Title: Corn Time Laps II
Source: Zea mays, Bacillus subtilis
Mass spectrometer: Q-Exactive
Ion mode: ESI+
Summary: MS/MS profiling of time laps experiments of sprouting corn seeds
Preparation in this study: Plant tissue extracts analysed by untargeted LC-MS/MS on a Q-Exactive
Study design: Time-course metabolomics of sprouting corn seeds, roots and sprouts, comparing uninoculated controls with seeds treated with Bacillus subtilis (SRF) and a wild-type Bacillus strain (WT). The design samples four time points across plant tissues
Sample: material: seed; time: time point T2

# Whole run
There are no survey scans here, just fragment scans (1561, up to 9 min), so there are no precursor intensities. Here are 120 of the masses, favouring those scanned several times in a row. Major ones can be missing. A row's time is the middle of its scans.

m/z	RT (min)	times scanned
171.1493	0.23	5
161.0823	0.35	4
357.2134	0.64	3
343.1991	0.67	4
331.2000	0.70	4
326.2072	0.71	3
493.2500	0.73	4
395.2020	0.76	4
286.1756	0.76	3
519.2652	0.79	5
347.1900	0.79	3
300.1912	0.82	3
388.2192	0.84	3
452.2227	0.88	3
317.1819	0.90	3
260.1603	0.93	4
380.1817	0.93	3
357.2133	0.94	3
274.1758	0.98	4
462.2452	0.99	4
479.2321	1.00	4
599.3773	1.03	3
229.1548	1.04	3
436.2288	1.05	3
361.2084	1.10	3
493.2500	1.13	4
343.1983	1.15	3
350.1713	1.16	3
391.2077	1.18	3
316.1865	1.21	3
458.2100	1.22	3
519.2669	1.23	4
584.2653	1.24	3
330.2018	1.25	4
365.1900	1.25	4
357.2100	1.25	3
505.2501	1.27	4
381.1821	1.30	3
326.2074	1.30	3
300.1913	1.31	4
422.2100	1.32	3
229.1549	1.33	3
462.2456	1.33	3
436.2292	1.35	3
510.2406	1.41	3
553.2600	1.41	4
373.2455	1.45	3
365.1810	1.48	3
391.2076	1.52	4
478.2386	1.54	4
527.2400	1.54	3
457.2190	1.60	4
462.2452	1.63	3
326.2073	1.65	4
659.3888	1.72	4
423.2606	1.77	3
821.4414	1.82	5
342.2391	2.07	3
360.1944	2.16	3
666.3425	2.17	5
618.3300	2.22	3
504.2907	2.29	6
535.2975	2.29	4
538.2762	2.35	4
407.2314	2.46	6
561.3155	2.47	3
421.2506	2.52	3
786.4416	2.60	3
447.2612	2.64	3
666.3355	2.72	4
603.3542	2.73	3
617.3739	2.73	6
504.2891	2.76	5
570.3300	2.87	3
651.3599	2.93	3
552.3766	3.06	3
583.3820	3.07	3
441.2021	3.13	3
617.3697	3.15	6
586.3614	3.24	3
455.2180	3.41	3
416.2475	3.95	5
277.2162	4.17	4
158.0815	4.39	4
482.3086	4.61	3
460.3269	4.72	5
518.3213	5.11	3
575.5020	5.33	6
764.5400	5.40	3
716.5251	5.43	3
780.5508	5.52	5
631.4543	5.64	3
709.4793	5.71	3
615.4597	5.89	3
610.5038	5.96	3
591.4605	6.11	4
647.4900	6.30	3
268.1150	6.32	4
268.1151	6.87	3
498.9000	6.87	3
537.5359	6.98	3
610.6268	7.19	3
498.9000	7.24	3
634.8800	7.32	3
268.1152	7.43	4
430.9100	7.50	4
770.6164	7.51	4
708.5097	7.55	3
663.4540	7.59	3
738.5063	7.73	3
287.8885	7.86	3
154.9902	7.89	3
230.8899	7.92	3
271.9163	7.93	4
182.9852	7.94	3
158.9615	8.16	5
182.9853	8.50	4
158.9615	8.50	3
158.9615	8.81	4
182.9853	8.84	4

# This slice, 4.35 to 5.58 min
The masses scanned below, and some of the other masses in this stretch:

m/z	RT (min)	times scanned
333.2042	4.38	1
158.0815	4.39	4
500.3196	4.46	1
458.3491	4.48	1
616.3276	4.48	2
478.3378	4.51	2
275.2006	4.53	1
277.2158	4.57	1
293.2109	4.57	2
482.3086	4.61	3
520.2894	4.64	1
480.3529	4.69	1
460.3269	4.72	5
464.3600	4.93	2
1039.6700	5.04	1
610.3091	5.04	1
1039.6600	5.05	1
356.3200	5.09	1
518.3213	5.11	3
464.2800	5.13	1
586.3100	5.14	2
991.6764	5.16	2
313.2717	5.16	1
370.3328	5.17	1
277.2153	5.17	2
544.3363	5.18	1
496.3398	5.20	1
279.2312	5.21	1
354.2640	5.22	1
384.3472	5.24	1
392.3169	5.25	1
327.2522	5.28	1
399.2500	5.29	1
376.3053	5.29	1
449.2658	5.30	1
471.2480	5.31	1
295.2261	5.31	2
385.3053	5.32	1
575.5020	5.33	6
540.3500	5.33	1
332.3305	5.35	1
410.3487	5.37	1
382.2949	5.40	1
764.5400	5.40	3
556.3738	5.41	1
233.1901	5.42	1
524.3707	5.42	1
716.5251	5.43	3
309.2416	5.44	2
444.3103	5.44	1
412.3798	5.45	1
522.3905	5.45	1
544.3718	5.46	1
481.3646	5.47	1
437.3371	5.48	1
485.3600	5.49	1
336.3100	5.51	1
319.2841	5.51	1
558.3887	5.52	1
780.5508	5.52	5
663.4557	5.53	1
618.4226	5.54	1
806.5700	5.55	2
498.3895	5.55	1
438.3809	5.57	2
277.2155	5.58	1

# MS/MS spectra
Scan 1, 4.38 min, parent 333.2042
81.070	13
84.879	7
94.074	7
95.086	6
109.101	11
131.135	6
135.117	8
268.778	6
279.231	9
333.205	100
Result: Best ion formula, uncertain: C20H29O4+. A better scan would help confirm this.
Assigned peaks: 81.070: C6H9+; 95.086: C7H11+; 109.101: C8H13+; 135.117: C10H15+; 333.205: precursor

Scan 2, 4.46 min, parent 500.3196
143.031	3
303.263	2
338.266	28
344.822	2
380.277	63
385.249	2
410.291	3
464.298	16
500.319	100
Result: Likely formula C24H47NO8 ([M+Na]+, ion C24H47NNaO8+). Another ion of the same compound would help confirm this.
Assigned peaks: 143.031: C4H8NaO4+; 338.266: C18H37NNaO3+; 410.291: C23H40NO5+; 500.319: precursor

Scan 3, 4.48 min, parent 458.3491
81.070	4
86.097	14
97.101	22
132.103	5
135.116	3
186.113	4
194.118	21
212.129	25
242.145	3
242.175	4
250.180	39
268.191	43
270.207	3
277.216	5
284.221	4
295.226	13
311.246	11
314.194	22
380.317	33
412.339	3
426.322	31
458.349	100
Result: Precursor loses CH4O to 426.322. Candidate ion formulas, none certain: C25H48NO6+ 0.53. Under C25H48NO6+: fragments: 426.322 C24H44NO5+, 380.317 C23H42NO3+, 314.194 C16H28NO5+, 295.226 C18H31O3+, 284.221 C16H30NO3+, 270.207 C15H28NO3+, 268.191 C15H26NO3+, 250.180 C15H24NO2+, 242.175 C13H24NO3+, 212.129 C11H18NO3+, 194.118 C11H16NO2+, 186.113 C9H16NO3+, 135.116 C10H15+, 132.103 C6H14NO2+, 97.101 C7H13+, 86.097 C5H12N+, 81.070 C6H9+. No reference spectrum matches.

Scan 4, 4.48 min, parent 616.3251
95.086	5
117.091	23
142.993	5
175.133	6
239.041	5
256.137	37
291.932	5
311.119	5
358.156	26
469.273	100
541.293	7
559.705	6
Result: Best ion formula, uncertain: C29H50N3O9S+. A better scan would help confirm this.
Assigned peaks: 95.086: C7H11+; 117.091: C6H13O2+; 175.133: C9H19O3+; 239.041: C7H11O9+; 256.137: C13H22NO2S+; 358.156: C16H26N2O5S+•; 541.293: C27H45N2O7S+ (C2H5NO2 lost)

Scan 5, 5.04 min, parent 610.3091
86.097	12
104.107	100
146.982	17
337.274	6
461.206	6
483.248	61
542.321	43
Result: By mass alone: 104.107 C5H14NO+, 86.097 C5H12N+. No confident formula. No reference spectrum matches.

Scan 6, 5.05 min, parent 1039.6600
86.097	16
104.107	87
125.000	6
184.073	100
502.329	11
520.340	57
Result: By mass alone: 104.107 C5H14NO+, 86.097 C5H12N+. No confident formula. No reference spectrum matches.

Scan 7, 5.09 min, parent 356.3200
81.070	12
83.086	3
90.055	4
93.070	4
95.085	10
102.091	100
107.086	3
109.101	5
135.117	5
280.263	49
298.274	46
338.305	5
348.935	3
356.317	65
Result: By mass alone: 95.085 C7H11+, 81.070 C6H9+. No confident formula. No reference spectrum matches.

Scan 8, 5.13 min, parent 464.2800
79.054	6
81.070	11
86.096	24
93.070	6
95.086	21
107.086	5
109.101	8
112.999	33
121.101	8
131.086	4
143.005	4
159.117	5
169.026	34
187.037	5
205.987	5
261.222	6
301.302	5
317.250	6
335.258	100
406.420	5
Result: Ion formula C22H43NO7P+; adduct and structure open. Likely class: Glycerophospholipids.
Assigned peaks: 79.054: C6H7+; 81.070: C6H9+; 93.070: C7H9+; 95.086: C7H11+; 107.086: C8H11+; 109.101: C8H13+; 112.999: CH6O4P+; 121.101: C9H13+; 131.086: C10H11+; 159.117: C12H15+; 169.026: C4H10O5P+; 187.037: C4H12O6P+; 261.222: C18H29O+; 335.258: C21H35O3+

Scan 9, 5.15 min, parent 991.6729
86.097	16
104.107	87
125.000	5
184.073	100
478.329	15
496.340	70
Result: Ion formula C48H101N2O14P2+; adduct and structure open.
Assigned peaks: 86.097: C5H12N+; 104.107: C5H14NO+; 125.000: C2H6O4P+; 184.073: C5H15NO4P+

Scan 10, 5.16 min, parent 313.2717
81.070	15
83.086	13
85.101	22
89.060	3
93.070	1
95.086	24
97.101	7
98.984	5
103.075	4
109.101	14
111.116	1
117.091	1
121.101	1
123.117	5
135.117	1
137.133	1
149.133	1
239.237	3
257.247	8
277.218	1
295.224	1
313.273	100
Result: Ion formula C19H37O3+; adduct and structure open.
Assigned peaks: 81.070: C6H9+; 83.086: C6H11+; 85.101: C6H13+; 93.070: C7H9+; 95.086: C7H11+; 97.101: C7H13+; 103.075: C5H11O2+; 109.101: C8H13+; 111.116: C8H15+; 117.091: C6H13O2+; 121.101: C9H13+; 123.117: C9H15+; 135.117: C10H15+; 137.133: C10H17+; 239.237: C16H31O+ (C3H6O2 lost); 257.247: C16H33O2+ (C3H4O lost); 313.273: precursor

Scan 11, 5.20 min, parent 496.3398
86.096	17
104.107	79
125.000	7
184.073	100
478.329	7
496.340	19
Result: lysophosphatidylcholine; LPC 16:0; C24H50NO7P; [M+H]+.
Assigned peaks: 86.096: C5H12N+; 104.107: C5H14NO+; 125.000: C2H6O4P+; 184.073: C5H15NO4P+; 478.329: C24H49NO6P+ (H2O lost); 496.340: precursor

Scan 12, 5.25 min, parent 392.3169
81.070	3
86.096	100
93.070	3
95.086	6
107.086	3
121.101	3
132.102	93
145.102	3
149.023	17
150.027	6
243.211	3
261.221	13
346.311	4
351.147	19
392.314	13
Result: Likely formula C24H41NO3 ([M+H]+, ion C24H42NO3+).
Assigned peaks: 86.096: C5H12N+; 95.086: C7H11+; 132.102: C6H14NO2+; 149.023: C8H5O3+; 261.221: C18H29O+; 392.314: precursor

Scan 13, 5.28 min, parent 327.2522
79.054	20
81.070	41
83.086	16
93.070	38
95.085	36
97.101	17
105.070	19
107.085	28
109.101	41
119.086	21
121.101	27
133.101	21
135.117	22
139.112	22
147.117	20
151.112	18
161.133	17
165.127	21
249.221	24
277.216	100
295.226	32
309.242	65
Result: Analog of methyl (2E,6E,10R)-10,11-dihydroxy-3,7,11-trimethyldodeca-2,6-dienoate (COC(=O)C=C(C)CCC=C(C)CCC(O)C(C)(C)O); mass difference +42.0470, +C3H6. (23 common, 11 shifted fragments) Likely C19H34O4, observed as [M+H]+. Treat the relationship as a lead only.
Assigned peaks: 79.054: C6H7+; 81.070: C6H9+; 83.086: C6H11+; 93.070: C7H9+; 95.085: C7H11+; 97.101: C7H13+; 105.070: C8H9+; 107.085: C8H11+; 109.101: C8H13+; 119.086: C9H11+; 121.101: C9H13+; 133.101: C10H13+; 135.117: C10H15+; 147.117: C11H15+; 151.112: C10H15O+; 161.133: C12H17+; 165.127: C11H17O+; 249.221: C17H29O+ (C2H6O3 lost); 277.216: C18H29O2+; 295.226: C18H31O3+ (CH4O lost); 309.242: C19H33O3+ (H2O lost)

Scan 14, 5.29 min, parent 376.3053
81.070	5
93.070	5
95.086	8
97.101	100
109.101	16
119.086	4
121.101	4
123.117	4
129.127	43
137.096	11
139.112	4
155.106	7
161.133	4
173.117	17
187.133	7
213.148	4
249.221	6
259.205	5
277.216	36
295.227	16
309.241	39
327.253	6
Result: Likely formula C20H38O5 ([M+NH4]+, ion C20H42NO5+). Likely class: Fatty Acyls.
Assigned peaks: 81.070: C6H9+; 93.070: C7H9+; 95.086: C7H11+; 97.101: C7H13+; 109.101: C8H13+; 121.101: C9H13+; 123.117: C9H15+; 129.127: C8H17O+; 137.096: C9H13O+; 155.106: C9H15O2+; 161.133: C12H17+; 173.117: C9H17O3+; 187.133: C10H19O3+; 249.221: C17H29O+; 259.205: C18H27O+; 277.216: C18H29O2+; 295.227: C18H31O3+; 309.241: C19H33O3+; 327.253: C19H35O4+

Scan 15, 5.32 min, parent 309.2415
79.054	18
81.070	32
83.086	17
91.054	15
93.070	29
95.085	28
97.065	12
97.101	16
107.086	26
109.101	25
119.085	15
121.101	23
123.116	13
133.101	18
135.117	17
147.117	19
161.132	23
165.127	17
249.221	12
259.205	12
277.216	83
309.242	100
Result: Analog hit: FA 18:1;O methyl ester | [M+H-H2O]+ | delta +13.9793 | +O -H2. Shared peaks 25, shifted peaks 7. That gives C19H33O3+. Treat the relationship as a lead only.
Assigned peaks: 79.054: C6H7+; 81.070: C6H9+; 83.086: C6H11+; 91.054: C7H7+; 93.070: C7H9+; 95.085: C7H11+; 97.065: C6H9O+; 97.101: C7H13+; 107.086: C8H11+; 109.101: C8H13+; 119.085: C9H11+; 121.101: C9H13+; 123.116: C9H15+; 133.101: C10H13+; 135.117: C10H15+; 147.117: C11H15+; 161.132: C12H17+; 165.127: C11H17O+; 259.205: C18H27O+; 277.216: C18H29O2+ (CH4O lost); 309.242: precursor

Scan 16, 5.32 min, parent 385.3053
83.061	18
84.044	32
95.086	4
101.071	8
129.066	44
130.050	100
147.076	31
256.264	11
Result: Putatively Gln-C16:0 (C21H40N2O4, [M+H]+): N(C(=O)CCCCCCCCCCCCCCC)C(CCC(N)=O)C(=O)O Branching and double-bond position are not determined by this spectrum.
Assigned peaks: 83.061: C4H7N2+; 84.044: C4H6NO+; 95.086: C7H11+; 101.071: C4H9N2O+; 129.066: C5H9N2O2+; 130.050: C5H8NO3+; 147.076: C5H11N2O3+; 256.264: C16H34NO+

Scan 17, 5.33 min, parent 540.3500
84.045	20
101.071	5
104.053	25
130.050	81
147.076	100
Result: Ion formula C28H50N3O5S+; adduct and structure open.
Assigned peaks: 84.045: C4H6NO+; 101.071: C4H9N2O+; 104.053: C4H10NS+; 130.050: C5H8NO3+; 147.076: C5H11N2O3+

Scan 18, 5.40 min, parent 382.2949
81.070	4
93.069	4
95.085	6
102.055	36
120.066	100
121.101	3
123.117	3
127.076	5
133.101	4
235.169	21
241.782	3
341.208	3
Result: Ion formula C22H40NO4+; adduct and structure open.
Assigned peaks: 95.085: C7H11+; 102.055: C4H8NO2+; 120.066: C4H10NO3+; 127.076: C7H11O2+; 235.169: C15H23O2+

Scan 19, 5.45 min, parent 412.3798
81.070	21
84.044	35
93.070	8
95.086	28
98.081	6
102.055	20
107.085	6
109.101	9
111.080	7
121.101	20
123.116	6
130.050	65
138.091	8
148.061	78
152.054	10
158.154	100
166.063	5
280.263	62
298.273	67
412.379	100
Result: By mass alone: 130.050 C5H8NO3+, 121.101 C9H13+, 109.101 C8H13+, 107.085 C8H11+, 102.055 C4H8NO2+, 95.086 C7H11+, 93.070 C7H9+, 84.044 C4H6NO+, 81.070 C6H9+. No confident formula. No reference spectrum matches.

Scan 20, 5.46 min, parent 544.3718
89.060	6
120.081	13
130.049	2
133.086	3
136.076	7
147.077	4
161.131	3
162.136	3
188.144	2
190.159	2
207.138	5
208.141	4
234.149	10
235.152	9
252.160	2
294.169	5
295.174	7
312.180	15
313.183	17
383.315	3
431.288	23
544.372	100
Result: Likely formula C29H51N3O5 ([M+Na]+, ion C29H51N3NaO5+).
Assigned peaks: 120.081: C8H10N+; 130.049: C5H8NO3+; 136.076: C8H10NO+; 147.077: C5H11N2O3+; 161.131: C12H17+; 188.144: C13H18N+; 190.159: C13H20N+; 207.138: C13H19O2+; 208.141: C9H19N3NaO+; 234.149: C14H20NO2+; 252.160: C14H22NO3+; 544.372: precursor

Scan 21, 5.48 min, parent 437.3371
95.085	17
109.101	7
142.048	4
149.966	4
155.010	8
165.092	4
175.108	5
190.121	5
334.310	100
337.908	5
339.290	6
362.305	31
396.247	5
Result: Likely formula C25H44N2O4 ([M+H]+, ion C25H45N2O4+). Likely class: Carboxylic acids and derivatives.
Assigned peaks: 95.085: C7H11+; 109.101: C8H13+; 175.108: C7H15N2O3+; 334.310: C22H40NO+; 339.290: C21H39O3+ (C4H6N2O lost); 362.305: C23H40NO2+ (C2H5NO2 lost)
Candidates for C25H44N2O4 [M+H]+, with the chance of each: 15% CCCCCC=CCC=CCCCCCCCC(=O)NC(C(=O)NCC(=O)O)C(C)C (in silico); 85% something else

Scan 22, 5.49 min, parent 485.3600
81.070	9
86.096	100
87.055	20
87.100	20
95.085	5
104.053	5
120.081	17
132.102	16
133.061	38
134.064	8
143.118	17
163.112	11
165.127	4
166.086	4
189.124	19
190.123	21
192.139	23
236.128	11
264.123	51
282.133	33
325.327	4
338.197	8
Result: By mass alone: 120.081 C8H10N+, 87.055 C3H7N2O+, 86.096 C5H12N+, 81.070 C6H9+. No confident formula. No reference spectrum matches.

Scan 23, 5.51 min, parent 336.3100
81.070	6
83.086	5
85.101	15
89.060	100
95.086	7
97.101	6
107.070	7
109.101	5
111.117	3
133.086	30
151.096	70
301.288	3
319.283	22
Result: [M+NH4]+ of C18H38O4; probably Triethylene Glycol Monododecyl Ether, CCCCCCCCCCCCOCCOCCOCCO or a near isomer. Likely class: Organooxygen compounds.
Assigned peaks: 81.070: C6H9+; 83.086: C6H11+; 85.101: C6H13+; 95.086: C7H11+; 97.101: C7H13+; 107.070: C4H11O3+; 109.101: C8H13+; 151.096: C6H15O4+; 319.283: C18H39O4+ (NH3 lost)

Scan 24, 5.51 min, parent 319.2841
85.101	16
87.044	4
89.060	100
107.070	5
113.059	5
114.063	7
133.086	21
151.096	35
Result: Elutes with scan 23, and together they fit one molecule, C18H38O4, as [M+NH4]+ there and [M+H]+ here. [M+H]+ of C18H38O4. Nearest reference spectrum Triethylene Glycol Monododecyl Ether, CCCCCCCCCCCCOCCOCCOCCO; the fit is partial, so an isomer is as likely. Branching and double-bond position are not determined by this spectrum.
Assigned peaks: 85.101: C6H13+; 107.070: C4H11O3+; 151.096: C6H15O4+

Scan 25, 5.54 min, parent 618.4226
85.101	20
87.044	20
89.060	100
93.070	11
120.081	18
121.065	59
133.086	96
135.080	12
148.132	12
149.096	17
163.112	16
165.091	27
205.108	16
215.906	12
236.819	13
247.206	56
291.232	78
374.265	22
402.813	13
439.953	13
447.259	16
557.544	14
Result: Likely formula C32H56O10 ([M+NH4]+, ion C32H60NO10+).
Assigned peaks: 85.101: C6H13+; 87.044: C4H7O2+; 89.060: C4H9O2+; 93.070: C7H9+; 121.065: C8H9O+; 133.086: C6H13O3+; 135.080: C9H11O+; 149.096: C10H13O+; 163.112: C11H15O+; 165.091: C10H13O2+; 205.108: C9H17O5+; 247.206: C17H27O+; 291.232: C19H31O2+; 447.259: C22H39O9+

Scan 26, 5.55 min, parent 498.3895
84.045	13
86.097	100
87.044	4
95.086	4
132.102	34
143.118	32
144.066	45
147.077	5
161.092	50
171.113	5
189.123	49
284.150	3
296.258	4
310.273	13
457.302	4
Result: Likely formula C27H51N3O5 ([M+H]+, ion C27H52N3O5+).
Assigned peaks: 84.045: C4H6NO+; 86.097: C5H12N+; 132.102: C6H14NO2+; 143.118: C7H15N2O+; 144.066: C6H10NO3+; 147.077: C5H11N2O3+; 161.092: C6H13N2O3+; 171.113: C8H15N2O2+; 189.123: C8H17N2O3+; 310.273: C19H36NO2+

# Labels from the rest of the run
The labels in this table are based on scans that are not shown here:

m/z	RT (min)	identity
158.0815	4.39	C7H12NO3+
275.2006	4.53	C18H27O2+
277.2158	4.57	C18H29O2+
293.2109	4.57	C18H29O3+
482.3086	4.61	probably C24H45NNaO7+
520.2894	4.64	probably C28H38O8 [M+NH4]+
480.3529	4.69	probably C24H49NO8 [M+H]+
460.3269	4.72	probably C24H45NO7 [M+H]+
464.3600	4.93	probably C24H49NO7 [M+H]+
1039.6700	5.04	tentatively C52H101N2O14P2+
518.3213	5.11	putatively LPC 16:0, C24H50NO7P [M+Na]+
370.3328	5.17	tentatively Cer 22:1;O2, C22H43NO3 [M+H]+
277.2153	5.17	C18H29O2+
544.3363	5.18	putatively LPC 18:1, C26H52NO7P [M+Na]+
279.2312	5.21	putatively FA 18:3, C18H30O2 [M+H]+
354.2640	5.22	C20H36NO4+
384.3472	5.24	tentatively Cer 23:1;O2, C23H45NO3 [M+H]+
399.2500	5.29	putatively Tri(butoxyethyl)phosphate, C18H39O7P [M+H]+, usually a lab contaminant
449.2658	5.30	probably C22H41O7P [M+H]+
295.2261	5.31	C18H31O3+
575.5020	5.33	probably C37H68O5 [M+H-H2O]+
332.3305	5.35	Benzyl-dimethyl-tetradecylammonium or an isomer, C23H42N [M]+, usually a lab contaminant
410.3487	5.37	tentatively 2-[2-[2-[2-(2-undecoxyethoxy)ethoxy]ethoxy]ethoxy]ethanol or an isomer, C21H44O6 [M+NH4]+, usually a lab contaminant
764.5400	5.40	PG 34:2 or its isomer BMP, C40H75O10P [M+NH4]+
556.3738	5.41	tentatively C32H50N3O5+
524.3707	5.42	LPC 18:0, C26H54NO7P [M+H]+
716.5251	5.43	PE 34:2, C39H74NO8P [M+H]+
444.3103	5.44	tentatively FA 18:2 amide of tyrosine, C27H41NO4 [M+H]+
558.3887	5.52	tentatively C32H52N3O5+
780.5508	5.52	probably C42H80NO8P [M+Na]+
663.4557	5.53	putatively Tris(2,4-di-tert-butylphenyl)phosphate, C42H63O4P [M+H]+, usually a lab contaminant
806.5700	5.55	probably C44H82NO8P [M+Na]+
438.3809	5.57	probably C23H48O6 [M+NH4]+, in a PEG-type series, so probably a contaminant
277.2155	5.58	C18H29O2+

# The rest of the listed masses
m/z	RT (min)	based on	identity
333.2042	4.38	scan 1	tentatively C20H29O4+
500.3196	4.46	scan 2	probably C24H47NO8 [M+Na]+
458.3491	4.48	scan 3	no label
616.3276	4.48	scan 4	tentatively C29H50N3O9S+
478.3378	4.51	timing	probably [M+H]+ of the molecule that gives 500.3196 (C24H47NO8)
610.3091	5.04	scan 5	no label
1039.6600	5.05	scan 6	no label
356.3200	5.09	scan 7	no label
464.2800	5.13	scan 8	C22H43NO7P+
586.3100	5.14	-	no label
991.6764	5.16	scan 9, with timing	probably [2M+H]+ of the molecule that gives 496.3398 (LPC 16:0)
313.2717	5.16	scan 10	C19H37O3+
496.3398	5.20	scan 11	LPC 16:0, C24H50NO7P [M+H]+
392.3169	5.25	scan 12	probably C24H41NO3 [M+H]+
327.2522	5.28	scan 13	probably C19H34O4 [M+H]+
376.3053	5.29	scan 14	probably C20H38O5 [M+NH4]+
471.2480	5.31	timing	probably [M+Na]+ of the molecule that gives 449.2658 (C22H41O7P)
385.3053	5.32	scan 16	putatively Gln-C16:0 or an isomer, C21H40N2O4 [M+H]+
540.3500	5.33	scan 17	C28H50N3O5S+
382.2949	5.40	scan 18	C22H40NO4+
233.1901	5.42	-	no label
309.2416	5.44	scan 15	C19H33O3+
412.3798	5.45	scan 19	no label
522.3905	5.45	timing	probably [M+H]+ of the molecule that gives 544.3718 (C29H51N3O5)
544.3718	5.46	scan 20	probably C29H51N3O5 [M+Na]+
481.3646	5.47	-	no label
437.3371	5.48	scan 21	probably C25H44N2O4 [M+H]+
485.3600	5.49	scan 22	no label
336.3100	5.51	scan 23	likely Triethylene Glycol Monododecyl Ether or an isomer, C18H38O4 [M+NH4]+, usually a lab contaminant
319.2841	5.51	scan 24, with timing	probably [M+H]+ of the molecule that gives 336.3100 (likely Triethylene Glycol Monododecyl Ether or an isomer), usually a lab contaminant
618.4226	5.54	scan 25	probably C32H56O10 [M+NH4]+
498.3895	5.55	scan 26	probably C27H51N3O5 [M+H]+

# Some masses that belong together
- At 4.46 min, 2 masses probably come from one molecule, C24H47NO8: 500.3196 [M+Na]+ and 478.3378 [M+H]+.
- At 5.20 min, 2 masses probably come from one molecule, LPC 16:0 (C24H50NO7P): 496.3398 [M+H]+ and 991.6764 [2M+H]+.
- At 5.30 min, 2 masses probably come from one molecule, C22H41O7P: 449.2658 [M+H]+ and 471.2480 [M+Na]+.
- At 5.46 min, 2 masses probably come from one molecule, C29H51N3O5: 544.3718 [M+Na]+ and 522.3905 [M+H]+.
- At 5.51 min, 2 masses probably come from one molecule, likely Triethylene Glycol Monododecyl Ether or an isomer (C18H38O4), usually a lab contaminant: 336.3100 [M+NH4]+ and 319.2841 [M+H]+.